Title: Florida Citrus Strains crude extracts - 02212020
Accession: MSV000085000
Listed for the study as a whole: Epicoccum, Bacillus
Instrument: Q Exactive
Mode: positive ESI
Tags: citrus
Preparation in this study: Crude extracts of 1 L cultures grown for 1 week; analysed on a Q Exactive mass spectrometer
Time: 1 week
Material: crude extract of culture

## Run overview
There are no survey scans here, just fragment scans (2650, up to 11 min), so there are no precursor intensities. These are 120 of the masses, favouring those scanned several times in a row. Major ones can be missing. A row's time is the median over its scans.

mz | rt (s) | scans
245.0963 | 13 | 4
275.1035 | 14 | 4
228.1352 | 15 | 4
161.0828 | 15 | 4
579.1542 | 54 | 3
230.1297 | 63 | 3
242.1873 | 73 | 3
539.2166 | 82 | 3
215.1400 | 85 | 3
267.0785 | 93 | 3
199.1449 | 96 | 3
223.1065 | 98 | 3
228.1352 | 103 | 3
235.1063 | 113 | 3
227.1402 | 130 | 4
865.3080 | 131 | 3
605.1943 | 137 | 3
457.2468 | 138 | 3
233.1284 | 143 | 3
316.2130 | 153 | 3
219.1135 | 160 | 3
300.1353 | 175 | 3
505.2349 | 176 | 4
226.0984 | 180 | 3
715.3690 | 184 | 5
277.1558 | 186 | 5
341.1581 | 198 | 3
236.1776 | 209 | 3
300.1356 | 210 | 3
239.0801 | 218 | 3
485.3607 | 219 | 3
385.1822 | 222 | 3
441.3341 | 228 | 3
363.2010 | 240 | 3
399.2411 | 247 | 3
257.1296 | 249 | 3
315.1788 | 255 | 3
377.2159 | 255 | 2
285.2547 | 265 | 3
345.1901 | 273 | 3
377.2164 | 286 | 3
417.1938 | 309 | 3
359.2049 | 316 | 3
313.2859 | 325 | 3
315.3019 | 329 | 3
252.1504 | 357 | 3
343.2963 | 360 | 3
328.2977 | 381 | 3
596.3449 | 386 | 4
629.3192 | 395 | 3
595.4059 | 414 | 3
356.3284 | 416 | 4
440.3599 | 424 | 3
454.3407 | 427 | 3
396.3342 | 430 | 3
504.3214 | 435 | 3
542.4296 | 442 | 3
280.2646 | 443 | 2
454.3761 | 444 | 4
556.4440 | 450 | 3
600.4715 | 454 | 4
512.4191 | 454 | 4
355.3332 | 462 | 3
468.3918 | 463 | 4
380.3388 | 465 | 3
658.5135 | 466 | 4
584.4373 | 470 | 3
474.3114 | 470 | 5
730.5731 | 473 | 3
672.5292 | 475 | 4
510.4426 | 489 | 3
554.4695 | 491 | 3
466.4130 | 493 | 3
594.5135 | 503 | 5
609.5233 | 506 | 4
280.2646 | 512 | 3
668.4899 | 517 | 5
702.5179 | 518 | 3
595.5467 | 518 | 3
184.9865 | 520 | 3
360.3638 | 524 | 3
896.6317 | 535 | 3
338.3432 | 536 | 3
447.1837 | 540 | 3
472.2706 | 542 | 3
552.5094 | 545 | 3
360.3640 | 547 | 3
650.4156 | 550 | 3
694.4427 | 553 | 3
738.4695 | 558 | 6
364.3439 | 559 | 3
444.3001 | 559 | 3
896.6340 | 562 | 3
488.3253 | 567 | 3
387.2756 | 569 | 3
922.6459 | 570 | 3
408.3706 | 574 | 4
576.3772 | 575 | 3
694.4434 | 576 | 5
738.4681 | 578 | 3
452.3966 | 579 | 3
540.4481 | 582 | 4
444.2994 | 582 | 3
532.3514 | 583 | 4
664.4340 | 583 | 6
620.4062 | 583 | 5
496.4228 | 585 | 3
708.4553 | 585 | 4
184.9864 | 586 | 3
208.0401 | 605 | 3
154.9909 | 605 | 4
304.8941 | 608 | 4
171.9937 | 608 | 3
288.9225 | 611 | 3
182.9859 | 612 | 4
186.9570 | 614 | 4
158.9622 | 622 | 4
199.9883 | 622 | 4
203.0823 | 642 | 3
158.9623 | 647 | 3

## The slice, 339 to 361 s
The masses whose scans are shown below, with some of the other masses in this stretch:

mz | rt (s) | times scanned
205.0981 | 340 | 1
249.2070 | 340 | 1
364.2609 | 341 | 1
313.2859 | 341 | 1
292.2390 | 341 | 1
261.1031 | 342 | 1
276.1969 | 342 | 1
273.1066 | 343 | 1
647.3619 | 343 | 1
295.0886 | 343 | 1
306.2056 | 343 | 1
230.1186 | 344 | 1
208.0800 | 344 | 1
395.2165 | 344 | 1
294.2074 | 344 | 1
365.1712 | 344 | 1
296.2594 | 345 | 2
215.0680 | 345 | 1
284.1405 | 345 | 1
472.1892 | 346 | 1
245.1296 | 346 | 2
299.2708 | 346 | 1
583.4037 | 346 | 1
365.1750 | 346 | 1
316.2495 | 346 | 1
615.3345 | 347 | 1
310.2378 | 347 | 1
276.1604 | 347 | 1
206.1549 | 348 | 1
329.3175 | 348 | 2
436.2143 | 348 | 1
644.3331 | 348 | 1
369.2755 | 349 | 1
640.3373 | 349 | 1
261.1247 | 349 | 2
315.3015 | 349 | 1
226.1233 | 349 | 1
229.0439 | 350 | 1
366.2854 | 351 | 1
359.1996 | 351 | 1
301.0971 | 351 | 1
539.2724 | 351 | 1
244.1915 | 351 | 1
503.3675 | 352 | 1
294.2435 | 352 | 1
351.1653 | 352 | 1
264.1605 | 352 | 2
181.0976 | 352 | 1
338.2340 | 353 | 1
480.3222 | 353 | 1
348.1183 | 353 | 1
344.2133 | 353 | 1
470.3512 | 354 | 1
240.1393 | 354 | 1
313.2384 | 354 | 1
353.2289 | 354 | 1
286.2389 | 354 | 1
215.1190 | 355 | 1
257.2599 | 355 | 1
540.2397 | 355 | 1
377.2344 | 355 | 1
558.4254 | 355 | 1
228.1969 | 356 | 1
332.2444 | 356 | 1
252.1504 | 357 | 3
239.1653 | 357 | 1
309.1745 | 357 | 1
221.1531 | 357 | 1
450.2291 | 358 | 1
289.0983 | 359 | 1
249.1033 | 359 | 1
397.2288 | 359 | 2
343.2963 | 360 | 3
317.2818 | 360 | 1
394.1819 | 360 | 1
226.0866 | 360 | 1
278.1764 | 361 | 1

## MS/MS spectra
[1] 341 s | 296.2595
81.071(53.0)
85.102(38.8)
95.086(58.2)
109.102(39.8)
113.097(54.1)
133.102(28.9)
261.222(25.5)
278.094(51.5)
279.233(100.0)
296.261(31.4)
Composition C18H34NO2+; not identified further. Confidence 1.00.
Assigned peaks: 81.071: C6H9+; 85.102: C6H13+; 95.086: C7H11+; 109.102: C8H13+ (loss of C10H21NO2); 113.097: C7H13O+ (loss of C11H21NO); 133.102: C10H13+; 261.222: C18H29O+ (loss of H2O + NH3); 279.233: C18H31O2+ (loss of NH3); 296.261: C18H34NO2+ (precursor)

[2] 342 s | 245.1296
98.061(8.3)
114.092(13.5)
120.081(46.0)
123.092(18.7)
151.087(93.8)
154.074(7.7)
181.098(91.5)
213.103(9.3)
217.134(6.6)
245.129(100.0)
[M+H]+ of C14H16N2O2; a weak lead is cyclo(L-Phe-D-Pro), O=C1NC(Cc2ccccc2)C(=O)N2CCCC12 or something close to it. Confidence 0.50. Class: Carboxylic acids and derivatives.
Assigned peaks: 98.061: C5H8NO+ (loss of C9H9NO); 114.092: C6H12NO+ (loss of C8H5NO); 120.081: C8H10N+ (loss of C6H7NO2); 123.092: C7H11N2+ (loss of C7H6O2); 151.087: C8H11N2O+ (loss of C6H6O); 181.098: C9H13N2O2+ (loss of C5H4); 213.103: C13H13N2O+ (loss of CH4O); 217.134: C13H17N2O+ (loss of CO); 245.129: C14H17N2O2+ (precursor)

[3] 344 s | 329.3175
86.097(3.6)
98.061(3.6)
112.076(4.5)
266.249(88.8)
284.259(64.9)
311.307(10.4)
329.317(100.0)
Ion C19H41N2O2+, likely [M+H]+ of C19H40N2O2; structure open. Confidence 0.85. Class: Fatty Acyls.
Assigned peaks: 86.097: C5H12N+; 98.061: C5H8NO+; 112.076: C6H10NO+; 266.249: C17H32NO+; 284.259: C17H34NO2+ (loss of C2H7N); 311.307: C19H39N2O+ (loss of H2O); 329.317: C19H41N2O2+ (precursor)

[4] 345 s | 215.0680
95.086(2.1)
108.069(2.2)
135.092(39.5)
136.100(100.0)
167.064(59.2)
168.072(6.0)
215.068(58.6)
Ion C9H15N2S2+, likely [M+H]+ of C9H14N2S2; structure open. Confidence 0.84.
Ranked candidates for C9H14N2S2 [M+H]+: 2-[2-(disulfanyl)ethyl]-5-propan-2-ylpyrazine, CC(C)c1cnc(CCSS)cn1: 0.11; something else: 0.89
Assigned peaks: 135.092: C8H11N2+ (loss of CH4S2); 136.100: C8H12N2+•; 167.064: C8H11N2S+ (loss of CH4S); 215.068: C9H15N2S2+ (precursor)

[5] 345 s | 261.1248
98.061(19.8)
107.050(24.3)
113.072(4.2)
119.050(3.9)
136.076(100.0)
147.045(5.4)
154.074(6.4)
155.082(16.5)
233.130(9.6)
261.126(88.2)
Formula C14H16N2O3, ion [M+H]+. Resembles cyclo(tyrosyl-prolyl) (O=C1NC(Cc2ccc(O)cc2)C(=O)N2CCCC12) but not peak for peak; possibly an isomer. Compound class: Organic acids and derivatives / Carboxylic acids and derivatives.
Assigned peaks: 98.061: C5H8NO+ (loss of C9H9NO2); 107.050: C7H7O+ (loss of C7H10N2O2); 113.072: C5H9N2O+ (loss of C9H8O2); 119.050: C8H7O+ (loss of C6H10N2O2); 136.076: C8H10NO+ (loss of C6H7NO2); 147.045: C9H7O2+ (loss of C5H10N2O); 155.082: C7H11N2O2+ (loss of C7H6O); 233.130: C13H17N2O2+ (loss of CO); 261.126: C14H17N2O3+ (precursor)

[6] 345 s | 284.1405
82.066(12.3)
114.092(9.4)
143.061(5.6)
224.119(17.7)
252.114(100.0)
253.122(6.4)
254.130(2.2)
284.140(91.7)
Ion C16H18N3O2+, likely [M+H]+ of C16H17N3O2; structure open. Confidence 0.86.
Assigned peaks: 82.066: C5H8N+; 114.092: C6H12NO+ (loss of C10H6N2O); 143.061: C9H7N2+ (loss of C7H11NO2); 224.119: C14H14N3+ (loss of C2H4O2); 252.114: C15H14N3O+ (loss of CH4O); 284.140: C16H18N3O2+ (precursor)

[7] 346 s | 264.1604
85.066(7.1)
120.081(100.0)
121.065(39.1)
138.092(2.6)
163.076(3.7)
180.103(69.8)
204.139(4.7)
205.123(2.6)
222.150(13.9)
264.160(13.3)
Ion C15H22NO3+, likely [M+H]+ of C15H21NO3; structure open. Confidence 0.99. Class: Carboxylic acids and derivatives.
Assigned peaks: 85.066: C5H9O+ (loss of C10H13NO2); 120.081: C8H10N+ (loss of C7H12O3); 121.065: C8H9O+ (loss of C7H13NO2); 180.103: C10H14NO2+ (loss of C5H8O); 204.139: C13H18NO+ (loss of C2H4O2); 222.150: C13H20NO2+ (loss of C2H2O); 264.160: C15H22NO3+ (precursor)

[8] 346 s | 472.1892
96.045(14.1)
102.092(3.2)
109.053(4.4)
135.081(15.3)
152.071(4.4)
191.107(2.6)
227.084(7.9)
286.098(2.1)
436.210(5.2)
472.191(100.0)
Best ion formula, uncertain: C26H31ClNO5+. Confidence 0.58.
Assigned peaks: 96.045: C5H6NO+; 102.092: C5H12NO+; 109.053: C6H7NO+•; 135.081: C9H11O+; 152.071: C8H10NO2+; 191.107: C12H15O2+; 227.084: C12H16ClO2+; 286.098: C14H19ClO4+•; 472.191: C26H31ClNO5+ (precursor)

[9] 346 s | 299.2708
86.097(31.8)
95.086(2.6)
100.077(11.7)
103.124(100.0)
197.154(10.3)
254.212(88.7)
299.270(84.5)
[M+H]+ of C17H34N2O2, probably CCCC1(CC(=O)NCCCN(C)C)CCOC(C)(C)C1. Confidence 0.70.
Ranked candidates for C17H34N2O2 [M+H]+: CCCC1(CC(=O)NCCCN(C)C)CCOC(C)(C)C1: 0.70; something else: 0.30
Assigned peaks: 86.097: C5H12N+ (*CCCN(C)C); 100.077: C5H10NO+ (loss of C12H25NO); 103.124: C5H15N2+ (*NCCCN(C)C); 197.154: C12H21O2+ (*C(=O)CC1(CCC)CCOC(C)(C)C1); 254.212: C15H28NO2+ (loss of C2H7N); 299.270: C17H35N2O2+ (precursor)

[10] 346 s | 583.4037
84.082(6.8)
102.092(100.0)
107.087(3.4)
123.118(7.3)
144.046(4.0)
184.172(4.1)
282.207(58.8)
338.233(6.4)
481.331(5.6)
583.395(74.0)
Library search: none. No formula scored well. Low-mass fragments fit 123.118 C9H15+, 102.092 C5H12NO+.

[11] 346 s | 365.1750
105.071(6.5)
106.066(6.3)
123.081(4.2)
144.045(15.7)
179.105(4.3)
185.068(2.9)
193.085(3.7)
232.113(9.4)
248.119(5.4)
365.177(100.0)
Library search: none. No formula scored well. Low-mass fragments fit 123.081 C8H11O+, 106.066 C7H8N+, 105.071 C8H9+.

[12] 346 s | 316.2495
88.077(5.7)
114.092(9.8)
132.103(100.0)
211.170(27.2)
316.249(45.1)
Composition C17H34NO4+; not identified further. Confidence 0.99. Class: Fatty Acyls.
Assigned peaks: 88.077: C4H10NO+; 114.092: C6H12NO+; 132.103: C6H14NO2+ (loss of C11H20O2); 211.170: C13H23O2+ (loss of C4H11NO2); 316.249: C17H34NO4+ (precursor)

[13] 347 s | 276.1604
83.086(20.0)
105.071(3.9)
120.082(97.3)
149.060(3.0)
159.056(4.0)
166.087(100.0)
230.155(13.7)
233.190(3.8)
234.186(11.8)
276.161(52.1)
Ion C16H22NO3+, likely [M+H]+ of C16H21NO3; structure open. Confidence 0.96. Class: Carboxylic acids and derivatives.
Ranked candidates for C16H21NO3 [M+H]+: 2-[[(E)-hept-2-enoyl]amino]-3-phenylpropanoic acid, CCCCC=CC(=O)NC(Cc1ccccc1)C(=O)O: 0.24; N-(cyclohexylcarbonyl)phenylalanine, O=C(NC(Cc1ccccc1)C(=O)O)C1CCCCC1: 0.21; something else: 0.55
Assigned peaks: 83.086: C6H11+ (loss of C10H11NO3); 120.082: C8H10N+ (loss of C8H12O3); 166.087: C9H12NO2+ (loss of C7H10O); 230.155: C15H20NO+ (loss of CH2O2); 276.161: C16H22NO3+ (precursor)

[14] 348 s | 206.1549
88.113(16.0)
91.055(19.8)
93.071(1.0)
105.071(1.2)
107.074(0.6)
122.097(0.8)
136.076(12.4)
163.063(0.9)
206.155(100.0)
Ion C13H20NO+, likely [M+H]+ of C13H19NO; structure open. Confidence 1.00. Class: Benzene and substituted derivatives.
Ranked candidates for C13H19NO [M+H]+: N-pentyl-2-phenylacetamide, CCCCCNC(=O)Cc1ccccc1: 0.09; N-(2-methylbutyl)-2-phenylacetamide, CCC(C)CNC(=O)Cc1ccccc1: 0.07; something else: 0.84
Assigned peaks: 88.113: C5H14N+ (loss of C8H6O); 91.055: C7H7+ (loss of C6H13NO); 93.071: C7H9+ (loss of C6H11NO); 105.071: C8H9+ (loss of C5H11NO); 136.076: C8H10NO+ (loss of C5H10); 206.155: C13H20NO+ (precursor)

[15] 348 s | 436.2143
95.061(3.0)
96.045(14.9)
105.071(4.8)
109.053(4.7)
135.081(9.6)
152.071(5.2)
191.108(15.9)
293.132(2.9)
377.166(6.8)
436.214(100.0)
Best ion formula, uncertain: C26H30NO5+. Confidence 0.63.
Assigned peaks: 96.045: C5H6NO+; 105.071: C8H9+; 109.053: C6H7NO+•; 135.081: C9H11O+; 152.071: C8H10NO2+; 191.108: C12H15O2+; 436.214: C26H30NO5+ (precursor)

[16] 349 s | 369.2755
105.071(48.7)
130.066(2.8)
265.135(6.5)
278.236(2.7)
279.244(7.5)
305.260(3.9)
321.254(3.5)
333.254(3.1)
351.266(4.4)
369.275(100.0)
Formula C20H36N2O4 ([M+H]+), rings plus double bonds: 4. No structure assigned.
Assigned peaks: 105.071: C8H9+; 130.066: C9H8N+; 279.244: C17H31N2O+ (loss of C3H6O3); 305.260: C19H33N2O+ (loss of CH2O2 + H2O); 321.254: C19H33N2O2+ (loss of CH4O2); 333.254: C20H33N2O2+ (loss of 2 H2O); 351.266: C20H35N2O3+ (loss of H2O); 369.275: C20H37N2O4+ (precursor)

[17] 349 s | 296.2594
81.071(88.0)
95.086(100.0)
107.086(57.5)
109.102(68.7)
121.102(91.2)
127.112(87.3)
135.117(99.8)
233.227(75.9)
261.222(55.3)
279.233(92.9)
Composition C18H34NO2+; not identified further. Confidence 1.00.
Assigned peaks: 81.071: C6H9+; 95.086: C7H11+; 107.086: C8H11+ (loss of C10H23NO2); 109.102: C8H13+ (loss of C10H21NO2); 121.102: C9H13+ (loss of C9H21NO2); 127.112: C8H15O+ (loss of C10H19NO); 135.117: C10H15+ (loss of C8H19NO2); 233.227: C17H29+ (loss of CH5NO2); 261.222: C18H29O+ (loss of H2O + NH3); 279.233: C18H31O2+ (loss of NH3)

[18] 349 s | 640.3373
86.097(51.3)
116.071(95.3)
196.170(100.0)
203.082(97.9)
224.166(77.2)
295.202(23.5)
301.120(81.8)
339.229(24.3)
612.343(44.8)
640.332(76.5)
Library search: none. No formula scored well. Losses from the precursor: CO to 612.343. Low-mass fragments fit 116.071 C5H10NO2+, 86.097 C5H12N+.

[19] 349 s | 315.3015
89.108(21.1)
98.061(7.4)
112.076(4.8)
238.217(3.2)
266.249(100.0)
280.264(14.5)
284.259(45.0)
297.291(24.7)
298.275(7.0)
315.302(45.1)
Ion C18H39N2O2+, likely [M+H]+ of C18H38N2O2; structure open. Confidence 0.97.
Assigned peaks: 89.108: C4H13N2+; 98.061: C5H8NO+; 112.076: C6H10NO+; 266.249: C17H32NO+; 280.264: C18H34NO+ (loss of H2O + NH3); 284.259: C17H34NO2+ (loss of CH5N); 297.291: C18H37N2O+ (loss of H2O); 298.275: C18H36NO2+ (loss of NH3); 315.302: C18H39N2O2+ (precursor)

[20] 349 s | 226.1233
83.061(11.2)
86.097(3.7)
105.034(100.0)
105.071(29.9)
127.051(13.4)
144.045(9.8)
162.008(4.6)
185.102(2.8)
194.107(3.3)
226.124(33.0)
Composition C15H16NO+; not identified further. Confidence 1.00. Class: Benzene and substituted derivatives.
Assigned peaks: 105.034: C7H5O+ (loss of C8H11N); 105.071: C8H9+ (loss of C7H7NO); 144.045: C9H6NO+ (loss of C6H10); 226.124: C15H16NO+ (precursor)

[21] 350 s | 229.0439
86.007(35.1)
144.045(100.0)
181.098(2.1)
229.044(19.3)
Ion C12H9N2OS+, likely [M+H]+ of C12H8N2OS; structure open. Confidence 0.99. Class: Indoles and derivatives.
Assigned peaks: 86.007: C3H4NS+ (loss of C9H5NO); 144.045: C9H6NO+ (loss of C3H3NS); 229.044: C12H9N2OS+ (precursor)

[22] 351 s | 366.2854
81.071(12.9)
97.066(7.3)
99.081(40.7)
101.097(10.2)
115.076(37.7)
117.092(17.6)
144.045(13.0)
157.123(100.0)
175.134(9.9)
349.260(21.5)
Ion C18H40NO6+, likely [M+NH4]+ of C18H36O6; structure open. Confidence 0.93.
Ranked candidates for C18H36O6 [M+NH4]+: C=CCOCC(C)OCC(C)OCC(C)OCC(C)OCC(C)O: 0.17; CC1COC(C)COC(C)COC(C)COC(C)COC(C)CO1: 0.11; 1,5,9,13,17,21-hexaoxacyclotetracosane, C1COCCCOCCCOCCCOCCCOCCCOC1: 0.07; C=CCOC(C)COC(C)COC(C)COC(C)COC(C)CO: 0.04; something else: 0.61
Assigned peaks: 81.071: C6H9+; 97.066: C6H9O+; 99.081: C6H11O+; 101.097: C6H13O+; 115.076: C6H11O2+; 117.092: C6H13O2+; 157.123: C9H17O2+; 175.134: C9H19O3+ (loss of C9H21NO3); 349.260: C18H37O6+ (loss of NH3)

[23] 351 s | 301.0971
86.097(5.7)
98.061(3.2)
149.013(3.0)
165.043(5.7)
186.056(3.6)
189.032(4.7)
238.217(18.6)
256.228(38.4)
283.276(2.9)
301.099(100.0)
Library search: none. No formula scored well. Low-mass fragments fit 98.061 C5H8NO+, 86.097 C5H12N+.

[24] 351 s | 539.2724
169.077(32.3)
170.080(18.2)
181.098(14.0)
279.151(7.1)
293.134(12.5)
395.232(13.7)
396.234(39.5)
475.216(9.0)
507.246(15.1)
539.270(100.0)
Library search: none. No formula scored well. Losses from the precursor: CH4O to 507.246.

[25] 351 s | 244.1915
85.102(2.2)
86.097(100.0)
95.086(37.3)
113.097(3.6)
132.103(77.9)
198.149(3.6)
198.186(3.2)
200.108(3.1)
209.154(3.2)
Ion C13H26NO3+, likely [M+H]+ of C13H25NO3; structure open. Confidence 0.98. Class: Carboxylic acids and derivatives.
Assigned peaks: 86.097: C5H12N+ (loss of C8H14O3); 95.086: C7H11+ (loss of C6H15NO3); 132.103: C6H14NO2+ (loss of C7H12O)

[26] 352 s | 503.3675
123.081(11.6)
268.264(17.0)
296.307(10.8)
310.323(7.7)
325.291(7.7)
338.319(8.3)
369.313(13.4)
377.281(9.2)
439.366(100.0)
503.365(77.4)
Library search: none. No formula scored well. Low-mass fragments fit 123.081 C8H11O+.

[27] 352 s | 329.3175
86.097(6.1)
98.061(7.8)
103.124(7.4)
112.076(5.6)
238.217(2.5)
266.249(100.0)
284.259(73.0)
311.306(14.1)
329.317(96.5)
Ion C19H41N2O2+, likely [M+H]+ of C19H40N2O2; structure open. Confidence 0.85. Class: Fatty Acyls.
Assigned peaks: 86.097: C5H12N+; 98.061: C5H8NO+; 103.124: C5H15N2+; 112.076: C6H10NO+; 266.249: C17H32NO+; 284.259: C17H34NO2+ (loss of C2H7N); 311.306: C19H39N2O+ (loss of H2O); 329.317: C19H41N2O2+ (precursor)

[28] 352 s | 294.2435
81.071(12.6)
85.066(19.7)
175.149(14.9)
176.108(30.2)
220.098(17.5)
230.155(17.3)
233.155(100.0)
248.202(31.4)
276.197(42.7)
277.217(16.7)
Best ion formula, uncertain: C18H32NO2+.

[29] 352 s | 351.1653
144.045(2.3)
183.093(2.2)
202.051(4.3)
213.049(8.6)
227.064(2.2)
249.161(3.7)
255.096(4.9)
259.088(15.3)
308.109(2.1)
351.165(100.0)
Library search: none. No formula scored well.

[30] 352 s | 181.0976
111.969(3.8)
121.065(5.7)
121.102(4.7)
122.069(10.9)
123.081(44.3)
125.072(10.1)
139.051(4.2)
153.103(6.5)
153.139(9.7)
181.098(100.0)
Composition C9H13N2O2+; not identified further. Confidence 0.94.
Assigned peaks: 121.065: C8H9O+ (loss of CH4N2O); 123.081: C8H11O+ (loss of CH2N2O); 125.072: C6H9N2O+ (loss of C3H4O); 139.051: C6H7N2O2+ (loss of C3H6); 153.103: C8H13N2O+ (loss of CO); 181.098: C9H13N2O2+ (precursor)

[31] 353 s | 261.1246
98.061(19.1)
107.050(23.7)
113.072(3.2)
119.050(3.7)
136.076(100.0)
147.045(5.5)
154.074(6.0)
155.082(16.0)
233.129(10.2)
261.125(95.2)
[M+H]+, C14H16N2O3, O=C1NC(Cc2ccc(O)cc2)C(=O)N2CCCC12, cyclo(tyrosyl-prolyl) [level 2]. Class: Organic acids and derivatives > Carboxylic acids and derivatives.
Assigned peaks: 98.061: C5H8NO+ (loss of C9H9NO2); 107.050: C7H7O+ hydroxybenzyl; 113.072: C5H9N2O+ (loss of C9H8O2); 119.050: C8H7O+ (loss of C6H10N2O2); 136.076: C8H10NO+ tyrosine immonium; 147.045: C9H7O2+ (loss of C5H10N2O); 155.082: C7H11N2O2+ (*C1NC(=O)C2CCCN2C1=O); 233.129: C13H17N2O2+ (loss of CO); 261.125: C14H17N2O3+ (precursor)

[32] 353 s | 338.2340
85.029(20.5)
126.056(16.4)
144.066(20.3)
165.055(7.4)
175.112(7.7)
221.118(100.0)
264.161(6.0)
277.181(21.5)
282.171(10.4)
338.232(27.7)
Composition C19H32NO4+; not identified further. Confidence 0.99.
Assigned peaks: 85.029: C4H5O2+; 126.056: C6H8NO2+; 144.066: C6H10NO3+ (loss of C13H22O); 165.055: C9H9O3+ (loss of C10H23NO); 175.112: C12H15O+ (loss of C7H17NO3); 221.118: C13H17O3+ (loss of C6H15NO); 264.161: C15H22NO3+ (loss of C4H10O); 277.181: C17H25O3+ (loss of C2H7NO); 282.171: C15H24NO4+ (loss of C4H8); 338.232: C19H32NO4+ (precursor)

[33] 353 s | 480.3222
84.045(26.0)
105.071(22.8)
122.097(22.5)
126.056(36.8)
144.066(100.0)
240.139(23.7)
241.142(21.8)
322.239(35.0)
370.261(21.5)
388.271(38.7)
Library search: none. No formula scored well. Low-mass fragments fit 144.066 C6H10NO3+, 126.056 C6H8NO2+, 122.097 C8H12N+, 105.071 C8H9+, 84.045 C4H6NO+.

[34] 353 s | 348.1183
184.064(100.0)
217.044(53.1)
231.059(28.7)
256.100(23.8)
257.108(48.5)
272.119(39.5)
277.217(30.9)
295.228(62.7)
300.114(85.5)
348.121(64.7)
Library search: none. No formula scored well. Losses from the precursor: CH4S to 300.114.

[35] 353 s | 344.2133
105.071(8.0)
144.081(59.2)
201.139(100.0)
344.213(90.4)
Best ion formula, uncertain: C23H26N3+. Confidence 0.83. Class: Indoles and derivatives.
Assigned peaks: 105.071: C8H9+; 144.081: C10H10N+; 201.139: C13H17N2+ (loss of C10H9N); 344.213: C23H26N3+ (precursor)

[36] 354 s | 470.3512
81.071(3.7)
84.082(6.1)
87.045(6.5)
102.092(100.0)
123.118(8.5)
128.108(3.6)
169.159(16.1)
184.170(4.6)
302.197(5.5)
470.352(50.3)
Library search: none. Tentative formulas, best first: C26H48NO6+ 0.40. Low-mass fragments fit 169.159 C11H21O+, 123.118 C9H15+, 102.092 C5H12NO+, 87.045 C4H7O2+, 84.082 C5H10N+.

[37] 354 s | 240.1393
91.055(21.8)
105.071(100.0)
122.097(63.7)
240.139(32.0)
Composition C16H18NO+; not identified further. Confidence 1.00. Class: Benzene and substituted derivatives.
Assigned peaks: 91.055: C7H7+ (loss of C9H11NO); 105.071: C8H9+ (loss of C8H9NO); 122.097: C8H12N+ (loss of C8H6O); 240.139: C16H18NO+ (precursor)

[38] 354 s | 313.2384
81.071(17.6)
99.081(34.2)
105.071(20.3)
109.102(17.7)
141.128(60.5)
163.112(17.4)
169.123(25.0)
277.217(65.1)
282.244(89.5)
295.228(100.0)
Composition C18H33O4+; not identified further. Confidence 1.00.
Assigned peaks: 81.071: C6H9+; 99.081: C6H11O+; 105.071: C8H9+; 109.102: C8H13+; 141.128: C9H17O+ (loss of C9H16O3); 163.112: C11H15O+; 169.123: C10H17O2+ (loss of C8H16O2); 277.217: C18H29O2+ (loss of 2 H2O); 295.228: C18H31O3+ (loss of H2O)

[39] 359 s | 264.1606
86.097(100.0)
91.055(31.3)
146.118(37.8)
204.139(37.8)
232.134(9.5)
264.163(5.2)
Composition C15H22NO3+; not identified further. Confidence 0.99. Class: Carboxylic acids and derivatives.
Assigned peaks: 86.097: C5H12N+ (loss of C10H10O3); 91.055: C7H7+ (loss of C8H15NO3); 146.118: C7H16NO2+ (loss of C8H6O); 204.139: C13H18NO+ (loss of C2H4O2); 232.134: C14H18NO2+ (loss of CH4O); 264.163: C15H22NO3+ (precursor)

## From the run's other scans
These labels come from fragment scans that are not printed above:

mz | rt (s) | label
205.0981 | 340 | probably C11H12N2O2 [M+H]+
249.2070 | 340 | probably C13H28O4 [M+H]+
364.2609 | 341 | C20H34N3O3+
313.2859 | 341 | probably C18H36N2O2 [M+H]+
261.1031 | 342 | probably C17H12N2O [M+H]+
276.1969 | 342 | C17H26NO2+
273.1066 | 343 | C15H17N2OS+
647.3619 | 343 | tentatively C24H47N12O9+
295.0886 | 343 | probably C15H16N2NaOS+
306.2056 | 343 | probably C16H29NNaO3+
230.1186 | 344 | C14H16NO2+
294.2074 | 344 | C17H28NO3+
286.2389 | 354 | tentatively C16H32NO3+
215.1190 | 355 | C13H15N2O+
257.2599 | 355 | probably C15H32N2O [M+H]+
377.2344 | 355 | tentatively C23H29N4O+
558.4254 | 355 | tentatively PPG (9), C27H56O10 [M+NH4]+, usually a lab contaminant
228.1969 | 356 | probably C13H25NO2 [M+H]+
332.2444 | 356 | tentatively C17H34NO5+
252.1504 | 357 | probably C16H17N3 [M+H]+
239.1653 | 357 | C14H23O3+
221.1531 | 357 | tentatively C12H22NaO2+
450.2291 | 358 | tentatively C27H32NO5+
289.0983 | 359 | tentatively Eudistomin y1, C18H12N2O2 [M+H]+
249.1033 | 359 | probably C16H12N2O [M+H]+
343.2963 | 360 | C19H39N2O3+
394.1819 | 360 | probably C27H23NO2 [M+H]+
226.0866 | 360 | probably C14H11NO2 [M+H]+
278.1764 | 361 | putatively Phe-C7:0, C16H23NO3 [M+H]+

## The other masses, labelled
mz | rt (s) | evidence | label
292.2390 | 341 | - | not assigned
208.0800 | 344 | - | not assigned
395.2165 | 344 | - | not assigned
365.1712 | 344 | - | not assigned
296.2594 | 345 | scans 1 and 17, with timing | probably [M+H-NH3]+ of the molecule that gives 313.2859 (C18H36N2O2)
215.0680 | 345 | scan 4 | probably C9H14N2S2 [M+H]+
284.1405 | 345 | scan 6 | probably C16H17N3O2 [M+H]+
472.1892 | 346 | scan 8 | tentatively C26H31ClNO5+
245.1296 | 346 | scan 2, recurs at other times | tentatively cyclo(L-Phe-D-Pro) or an isomer, C14H16N2O2 [M+H]+ (perhaps background, or a peak's tail)
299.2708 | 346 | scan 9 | likely CCCC1(CC(=O)NCCCN(C)C)CCOC(C)(C)C1, C17H34N2O2 [M+H]+
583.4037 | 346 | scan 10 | not assigned
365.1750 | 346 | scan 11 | not assigned
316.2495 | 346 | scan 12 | C17H34NO4+
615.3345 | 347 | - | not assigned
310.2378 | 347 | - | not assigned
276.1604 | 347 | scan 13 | probably C16H21NO3 [M+H]+
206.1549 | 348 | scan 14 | probably C13H19NO [M+H]+
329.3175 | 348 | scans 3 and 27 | probably C19H40N2O2 [M+H]+
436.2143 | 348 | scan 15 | tentatively C26H30NO5+
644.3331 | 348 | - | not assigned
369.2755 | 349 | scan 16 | probably C20H36N2O4 [M+H]+
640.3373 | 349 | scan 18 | not assigned
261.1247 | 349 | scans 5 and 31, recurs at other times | putatively cyclo(tyrosyl-prolyl), C14H16N2O3 [M+H]+ (perhaps background, or a peak's tail)
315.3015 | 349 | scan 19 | probably C18H38N2O2 [M+H]+
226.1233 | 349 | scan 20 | C15H16NO+
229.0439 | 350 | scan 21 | probably C12H8N2OS [M+H]+
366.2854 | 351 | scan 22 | probably C18H36O6 [M+NH4]+
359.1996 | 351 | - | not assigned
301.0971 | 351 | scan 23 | not assigned
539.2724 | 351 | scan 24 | not assigned
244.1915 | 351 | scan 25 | probably C13H25NO3 [M+H]+
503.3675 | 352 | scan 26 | not assigned
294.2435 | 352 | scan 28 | tentatively C18H32NO2+
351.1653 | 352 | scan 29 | not assigned
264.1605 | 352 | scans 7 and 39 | probably C15H21NO3 [M+H]+
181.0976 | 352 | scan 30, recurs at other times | C9H13N2O2+ (perhaps background, or a peak's tail)
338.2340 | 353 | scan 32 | C19H32NO4+
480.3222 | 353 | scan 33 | not assigned
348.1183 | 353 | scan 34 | not assigned
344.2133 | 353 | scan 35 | tentatively C23H26N3+
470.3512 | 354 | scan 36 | not assigned
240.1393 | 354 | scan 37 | C16H18NO+
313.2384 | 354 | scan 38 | C18H33O4+
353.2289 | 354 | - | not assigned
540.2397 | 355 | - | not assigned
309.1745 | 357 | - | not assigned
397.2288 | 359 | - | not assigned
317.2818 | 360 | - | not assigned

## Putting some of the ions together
- At 341 s, 2 masses probably come from one molecule, C18H36N2O2: 313.2859 [M+H]+ and 296.2594 [M+H-NH3]+.